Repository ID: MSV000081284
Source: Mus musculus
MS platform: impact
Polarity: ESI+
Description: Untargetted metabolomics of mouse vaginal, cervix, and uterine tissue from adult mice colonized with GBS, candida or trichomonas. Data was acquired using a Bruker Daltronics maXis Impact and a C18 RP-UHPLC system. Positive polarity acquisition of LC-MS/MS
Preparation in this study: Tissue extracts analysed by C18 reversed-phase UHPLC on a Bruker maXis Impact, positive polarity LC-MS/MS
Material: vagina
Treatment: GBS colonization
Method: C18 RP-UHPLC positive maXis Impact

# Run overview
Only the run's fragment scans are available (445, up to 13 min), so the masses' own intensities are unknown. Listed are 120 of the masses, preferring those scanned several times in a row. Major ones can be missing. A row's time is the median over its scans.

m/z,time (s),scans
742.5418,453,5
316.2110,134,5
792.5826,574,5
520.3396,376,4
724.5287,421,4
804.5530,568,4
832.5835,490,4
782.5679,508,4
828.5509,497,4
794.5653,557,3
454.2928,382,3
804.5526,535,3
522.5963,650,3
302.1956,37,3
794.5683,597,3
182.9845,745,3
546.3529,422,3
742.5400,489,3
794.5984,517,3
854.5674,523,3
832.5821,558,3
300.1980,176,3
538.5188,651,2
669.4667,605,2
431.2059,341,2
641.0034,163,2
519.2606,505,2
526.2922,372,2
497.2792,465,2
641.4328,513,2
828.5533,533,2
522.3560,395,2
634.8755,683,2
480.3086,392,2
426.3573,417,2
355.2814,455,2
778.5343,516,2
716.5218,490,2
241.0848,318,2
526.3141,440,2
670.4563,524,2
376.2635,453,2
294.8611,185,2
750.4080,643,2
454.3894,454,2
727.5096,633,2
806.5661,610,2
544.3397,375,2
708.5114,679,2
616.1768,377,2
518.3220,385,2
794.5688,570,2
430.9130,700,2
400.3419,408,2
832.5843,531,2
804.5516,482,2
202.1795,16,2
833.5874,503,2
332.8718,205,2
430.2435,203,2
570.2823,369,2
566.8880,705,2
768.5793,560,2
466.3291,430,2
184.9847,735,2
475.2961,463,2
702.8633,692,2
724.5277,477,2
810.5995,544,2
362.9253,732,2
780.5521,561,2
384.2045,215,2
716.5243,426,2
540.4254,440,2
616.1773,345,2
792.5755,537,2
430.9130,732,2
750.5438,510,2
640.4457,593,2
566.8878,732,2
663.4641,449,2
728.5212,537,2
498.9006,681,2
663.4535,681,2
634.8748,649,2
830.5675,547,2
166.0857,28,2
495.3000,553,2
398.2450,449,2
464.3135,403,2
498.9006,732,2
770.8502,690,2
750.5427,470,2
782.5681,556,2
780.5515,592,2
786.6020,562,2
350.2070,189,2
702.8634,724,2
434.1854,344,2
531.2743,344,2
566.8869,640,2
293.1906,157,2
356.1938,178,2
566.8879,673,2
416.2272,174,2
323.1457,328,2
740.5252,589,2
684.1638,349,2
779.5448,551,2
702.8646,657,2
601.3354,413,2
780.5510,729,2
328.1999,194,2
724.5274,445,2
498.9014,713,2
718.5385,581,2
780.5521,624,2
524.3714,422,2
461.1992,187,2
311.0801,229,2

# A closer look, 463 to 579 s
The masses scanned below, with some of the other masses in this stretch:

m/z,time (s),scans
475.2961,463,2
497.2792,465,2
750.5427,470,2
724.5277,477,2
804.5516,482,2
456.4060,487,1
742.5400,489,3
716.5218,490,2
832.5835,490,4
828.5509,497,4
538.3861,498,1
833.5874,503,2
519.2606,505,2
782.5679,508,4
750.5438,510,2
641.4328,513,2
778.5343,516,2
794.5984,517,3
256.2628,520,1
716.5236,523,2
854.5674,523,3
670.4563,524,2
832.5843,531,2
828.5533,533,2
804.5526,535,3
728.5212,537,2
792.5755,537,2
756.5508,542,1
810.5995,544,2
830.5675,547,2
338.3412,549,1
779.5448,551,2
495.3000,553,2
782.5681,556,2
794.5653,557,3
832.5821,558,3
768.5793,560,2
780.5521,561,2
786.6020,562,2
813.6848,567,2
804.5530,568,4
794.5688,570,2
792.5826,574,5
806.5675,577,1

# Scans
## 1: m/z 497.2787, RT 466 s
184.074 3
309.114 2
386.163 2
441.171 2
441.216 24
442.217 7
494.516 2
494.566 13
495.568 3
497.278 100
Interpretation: [M+H]+ of C24H40N4O5S; best candidate, uncertain: Cc1c(C)c(S(=O)(=O)NC(N)=NCCCC(N)C(=O)OC(C)(C)C)c(C)c2c1OC(C)(C)CC2. A better scan would help confirm this.
Peaks: 497.278 precursor; 441.216 C20H33N4O5S+ loss of C4H8
Ranked candidates for C24H40N4O5S [M+H]+: Cc1c(C)c(S(=O)(=O)NC(N)=NCCCC(N)C(=O)OC(C)(C)C)c(C)c2c1OC(C)(C)CC2 0.53; other 0.47

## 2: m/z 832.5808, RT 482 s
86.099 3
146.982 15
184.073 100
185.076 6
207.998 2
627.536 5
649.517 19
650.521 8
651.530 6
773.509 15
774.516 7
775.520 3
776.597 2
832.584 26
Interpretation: Tentative composition C46H84NNaO8P+. Likely class: Glycerophospholipids.
Peaks: 832.584 precursor; 773.509 C43H75NaO8P+ loss of C3H9N; 627.536 C41H71O4+; 146.982 C2H5NaO4P+

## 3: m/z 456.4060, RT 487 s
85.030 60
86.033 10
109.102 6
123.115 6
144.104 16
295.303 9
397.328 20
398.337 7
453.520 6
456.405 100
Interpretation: Composition C27H54NO4+; not identified further. A better scan would help confirm this.

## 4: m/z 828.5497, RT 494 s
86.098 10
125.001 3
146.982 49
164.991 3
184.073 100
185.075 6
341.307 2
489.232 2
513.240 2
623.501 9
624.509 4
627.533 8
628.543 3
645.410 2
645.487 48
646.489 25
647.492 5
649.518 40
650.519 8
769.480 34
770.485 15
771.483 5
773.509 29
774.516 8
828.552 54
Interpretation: Tentative composition C46H80NNaO8P+.
Peaks: 828.552 precursor; 769.480 C43H71NaO8P+ loss of C3H9N; 146.982 C2H5NaO4P+

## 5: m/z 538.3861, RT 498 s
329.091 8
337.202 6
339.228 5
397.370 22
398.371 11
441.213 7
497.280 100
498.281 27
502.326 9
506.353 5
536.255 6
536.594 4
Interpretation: Tentative composition C27H57NO7P+. Some main peaks are unassigned, so the spectrum may be mixed.

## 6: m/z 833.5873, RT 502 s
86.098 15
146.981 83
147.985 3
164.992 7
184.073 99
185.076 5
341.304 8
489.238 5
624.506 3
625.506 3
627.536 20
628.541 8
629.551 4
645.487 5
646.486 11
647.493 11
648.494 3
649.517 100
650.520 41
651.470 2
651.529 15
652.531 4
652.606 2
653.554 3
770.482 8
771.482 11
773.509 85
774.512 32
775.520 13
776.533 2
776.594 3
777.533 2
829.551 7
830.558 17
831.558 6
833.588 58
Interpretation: Tentative composition C46H84NNaO8P+. The selected precursor is its M+1 isotope peak.

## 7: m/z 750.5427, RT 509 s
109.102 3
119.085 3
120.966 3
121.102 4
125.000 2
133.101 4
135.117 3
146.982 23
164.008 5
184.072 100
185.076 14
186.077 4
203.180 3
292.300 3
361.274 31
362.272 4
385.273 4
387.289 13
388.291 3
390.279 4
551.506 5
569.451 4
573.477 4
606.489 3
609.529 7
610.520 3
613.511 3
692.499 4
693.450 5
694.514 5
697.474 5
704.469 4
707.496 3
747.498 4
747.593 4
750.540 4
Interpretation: Composition C43H77NO7P+; not identified further. A better scan would help confirm this.

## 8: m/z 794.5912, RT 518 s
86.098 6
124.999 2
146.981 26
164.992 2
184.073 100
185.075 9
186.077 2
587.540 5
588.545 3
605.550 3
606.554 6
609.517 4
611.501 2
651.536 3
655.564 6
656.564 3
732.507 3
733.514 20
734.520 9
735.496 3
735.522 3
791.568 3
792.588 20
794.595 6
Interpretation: A weak lead: PC 34:0;O2, C42H84NO10P, [M+H]+. A better scan would help confirm this.
Peaks: 587.540 C39H71O3+

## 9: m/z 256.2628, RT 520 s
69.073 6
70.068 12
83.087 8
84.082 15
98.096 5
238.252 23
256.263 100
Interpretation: Composition C16H34NO+; not identified further. A better scan would help confirm this.

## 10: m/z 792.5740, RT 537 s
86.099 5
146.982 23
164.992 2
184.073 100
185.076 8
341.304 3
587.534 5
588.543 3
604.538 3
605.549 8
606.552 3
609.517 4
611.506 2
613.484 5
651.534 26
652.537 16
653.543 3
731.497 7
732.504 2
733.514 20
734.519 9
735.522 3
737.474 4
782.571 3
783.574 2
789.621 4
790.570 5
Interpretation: Probably PC 34:1;O2, C42H82NO10P, as [M+H]+. A better scan would help confirm this.
Peaks: 651.534 C36H76O7P+ loss of C6H7NO3; 613.484 C39H65O5+; 605.549 C39H73O4+ loss of C3H10NO6P

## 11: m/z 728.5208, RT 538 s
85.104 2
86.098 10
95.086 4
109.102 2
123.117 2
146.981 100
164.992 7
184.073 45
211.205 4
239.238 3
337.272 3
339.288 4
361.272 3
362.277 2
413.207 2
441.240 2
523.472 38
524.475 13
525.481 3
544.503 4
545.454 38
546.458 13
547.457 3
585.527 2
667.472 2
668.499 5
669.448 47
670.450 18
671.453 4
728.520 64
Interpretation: Likely formula C38H76NO8P ([M+Na]+, ion C38H76NNaO8P+).
Peaks: 728.520 precursor; 669.448 C35H67NaO8P+ loss of C3H9N; 668.499 C36H72NNaO6P+ loss of C2H4O2; 211.205 C14H27O+; 164.992 C2H7NaO5P+; 146.981 C2H5NaO4P+

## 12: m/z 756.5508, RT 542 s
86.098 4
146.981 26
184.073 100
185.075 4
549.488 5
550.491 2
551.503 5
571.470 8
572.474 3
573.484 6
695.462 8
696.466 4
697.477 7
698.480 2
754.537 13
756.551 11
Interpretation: Likely formula C42H78NO8P ([M+H]+, ion C42H79NO8P+).
Peaks: 756.551 precursor; 571.470 C37H63O4+; 551.503 C35H67O4+; 549.488 C35H65O4+

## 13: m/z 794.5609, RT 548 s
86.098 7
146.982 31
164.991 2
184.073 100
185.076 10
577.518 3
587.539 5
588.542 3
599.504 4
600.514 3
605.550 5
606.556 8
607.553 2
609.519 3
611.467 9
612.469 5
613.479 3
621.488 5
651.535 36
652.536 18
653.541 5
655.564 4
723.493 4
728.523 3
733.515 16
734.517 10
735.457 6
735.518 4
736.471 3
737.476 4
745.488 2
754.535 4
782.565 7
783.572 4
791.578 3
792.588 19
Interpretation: Tentative composition C45H79NO8P+. The selected precursor is its M+2 isotope peak.

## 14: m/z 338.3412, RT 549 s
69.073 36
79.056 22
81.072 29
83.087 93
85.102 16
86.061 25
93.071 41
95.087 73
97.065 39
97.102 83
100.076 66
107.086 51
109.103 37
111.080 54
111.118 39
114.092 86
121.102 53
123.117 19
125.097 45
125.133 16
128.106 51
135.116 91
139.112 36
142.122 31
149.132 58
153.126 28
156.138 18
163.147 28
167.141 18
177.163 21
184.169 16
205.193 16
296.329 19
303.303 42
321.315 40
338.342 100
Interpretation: Composition C22H44NO+; not identified further.
Peaks: 338.342 precursor; 321.315 C22H41O+ loss of NH3; 184.169 C11H22NO+ loss of C11H22; 177.163 C13H21+; 163.147 C12H19+; 156.138 C9H18NO+ loss of C13H26; 149.132 C11H17+; 139.112 C9H15O+ loss of C13H29N; 135.116 C10H15+; 128.106 C7H14NO+; 125.133 C9H17+; 125.097 C8H13O+; 123.117 C9H15+; 121.102 C9H13+; 114.092 C6H12NO+; 111.118 C8H15+; 111.080 C7H11O+; 107.086 C8H11+; 100.076 C5H10NO+; 97.102 C7H13+; 97.065 C6H9O+; 86.061 C4H8NO+; 85.102 C6H13+

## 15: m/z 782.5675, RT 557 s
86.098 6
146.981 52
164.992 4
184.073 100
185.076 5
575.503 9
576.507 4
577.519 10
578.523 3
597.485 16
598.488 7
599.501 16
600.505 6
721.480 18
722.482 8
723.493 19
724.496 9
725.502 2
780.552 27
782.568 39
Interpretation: Tentative composition C44H81NO8P+.
Peaks: 782.568 precursor; 723.493 C41H72O8P+ loss of C3H9N; 599.501 C39H67O4+ loss of C5H14NO4P; 577.519 C37H69O4+; 575.503 C37H67O4+

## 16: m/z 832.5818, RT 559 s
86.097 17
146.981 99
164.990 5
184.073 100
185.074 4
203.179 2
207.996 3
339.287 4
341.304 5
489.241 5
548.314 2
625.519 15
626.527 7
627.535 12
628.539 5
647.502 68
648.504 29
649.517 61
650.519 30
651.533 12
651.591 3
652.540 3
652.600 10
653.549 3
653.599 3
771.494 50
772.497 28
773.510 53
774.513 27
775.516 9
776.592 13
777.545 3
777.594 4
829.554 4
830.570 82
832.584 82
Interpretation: Probably PC 40:7, C48H82NO8P, as [M+H]+. A better scan would help confirm this.
Peaks: 832.584 precursor; 776.592 C46H83NO6P+ loss of C2O2; 773.510 C45H74O8P+ loss of C3H9N; 627.535 C41H71O4+; 626.527 C37H73NO4P+; 489.241 C27H38O6P+; 341.304 C21H41O3+; 86.097 C5H12N+

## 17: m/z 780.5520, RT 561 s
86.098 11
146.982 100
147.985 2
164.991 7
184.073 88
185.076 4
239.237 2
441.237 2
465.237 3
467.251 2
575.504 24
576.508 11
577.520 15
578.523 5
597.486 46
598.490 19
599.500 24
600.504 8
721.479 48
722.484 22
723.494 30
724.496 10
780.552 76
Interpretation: A weak lead: PC 34:2, C42H80NO8P, [M+Na]+.
Peaks: 780.552 precursor; 723.494 C39H73NaO8P+ loss of C3H7N; 721.479 C39H71NaO8P+ loss of C3H9N; 599.500 C37H68NaO4+ loss of C5H12NO4P; 577.520 C37H69O4+; 164.991 C2H7NaO5P+; 146.982 C2H5NaO4P+

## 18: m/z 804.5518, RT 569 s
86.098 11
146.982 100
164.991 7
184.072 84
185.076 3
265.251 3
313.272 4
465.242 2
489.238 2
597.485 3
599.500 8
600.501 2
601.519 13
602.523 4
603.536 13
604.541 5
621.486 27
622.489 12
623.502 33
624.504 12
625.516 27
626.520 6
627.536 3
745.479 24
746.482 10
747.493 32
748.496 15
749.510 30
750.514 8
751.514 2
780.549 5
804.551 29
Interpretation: Tentative composition C46H79NO8P+. A better scan would help confirm this.
Peaks: 804.551 precursor; 749.510 C43H74O8P+ loss of C3H5N; 747.493 C43H72O8P+ loss of C3H7N; 745.479 C43H70O8P+ loss of C3H9N; 603.536 C39H71O4+; 601.519 C39H69O4+; 313.272 C19H37O3+

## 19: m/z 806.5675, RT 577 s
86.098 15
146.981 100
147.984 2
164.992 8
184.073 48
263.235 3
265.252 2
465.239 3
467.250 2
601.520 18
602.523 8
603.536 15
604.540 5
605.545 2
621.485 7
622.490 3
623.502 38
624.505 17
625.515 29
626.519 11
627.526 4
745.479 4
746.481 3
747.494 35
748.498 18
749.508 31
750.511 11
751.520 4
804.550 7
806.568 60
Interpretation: Composition C46H81NO8P+; not identified further.
Peaks: 806.568 precursor; 749.508 C43H74O8P+ loss of C3H7N; 747.494 C43H72O8P+ loss of C3H9N; 625.515 C34H74O7P+ loss of C12H7NO; 603.536 C39H71O4+; 601.520 C39H69O4+

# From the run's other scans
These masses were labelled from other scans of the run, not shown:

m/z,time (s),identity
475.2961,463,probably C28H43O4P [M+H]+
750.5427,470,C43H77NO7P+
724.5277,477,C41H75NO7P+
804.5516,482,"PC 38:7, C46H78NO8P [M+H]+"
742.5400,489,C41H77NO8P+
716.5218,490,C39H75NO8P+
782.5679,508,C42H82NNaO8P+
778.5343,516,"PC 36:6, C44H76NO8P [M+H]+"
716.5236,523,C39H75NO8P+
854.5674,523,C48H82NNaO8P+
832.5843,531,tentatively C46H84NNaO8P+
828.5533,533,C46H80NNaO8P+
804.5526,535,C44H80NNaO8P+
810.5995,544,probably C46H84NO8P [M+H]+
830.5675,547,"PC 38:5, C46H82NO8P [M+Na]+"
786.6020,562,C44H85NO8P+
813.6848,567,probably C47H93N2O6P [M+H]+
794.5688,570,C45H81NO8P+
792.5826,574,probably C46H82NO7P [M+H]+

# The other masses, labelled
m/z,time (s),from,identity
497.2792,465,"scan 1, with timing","tentatively Cc1c(C)c(S(=O)(=O)NC(N)=NCCCC(N)C(=O)OC(C)(C)C)c(C)c2c1OC(C)(C)CC2, C24H40N4O5S [M+H]+, though it may just be [M+Na]+ of the molecule that gives 475.2961 (C28H43O4P)"
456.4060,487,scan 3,probably C27H54NO4+
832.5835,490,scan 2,tentatively C46H84NNaO8P+
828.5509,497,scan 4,tentatively C46H80NNaO8P+
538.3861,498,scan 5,tentatively C27H57NO7P+ (the spectrum may be mixed)
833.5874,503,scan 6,perhaps an isotope peak of C46H84NNaO8P+
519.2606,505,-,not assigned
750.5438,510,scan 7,probably C43H77NO7P+
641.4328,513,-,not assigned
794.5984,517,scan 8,"tentatively PC 34:0;O2, C42H84NO10P [M+H]+"
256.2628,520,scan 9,probably C16H34NO+
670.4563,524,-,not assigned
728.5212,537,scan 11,probably C38H76NO8P [M+Na]+
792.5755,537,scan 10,"likely PC 34:1;O2, C42H82NO10P [M+H]+"
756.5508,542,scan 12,probably C42H78NO8P [M+H]+
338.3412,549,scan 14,C22H44NO+
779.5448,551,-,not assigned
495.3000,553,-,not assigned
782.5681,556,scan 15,tentatively C44H81NO8P+
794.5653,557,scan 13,perhaps an isotope peak of C45H79NO8P+
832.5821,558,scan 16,"likely PC 40:7, C48H82NO8P [M+H]+"
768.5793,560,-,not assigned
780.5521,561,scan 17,"tentatively PC 34:2, C42H80NO8P [M+Na]+"
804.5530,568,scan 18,tentatively C46H79NO8P+
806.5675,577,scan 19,C46H81NO8P+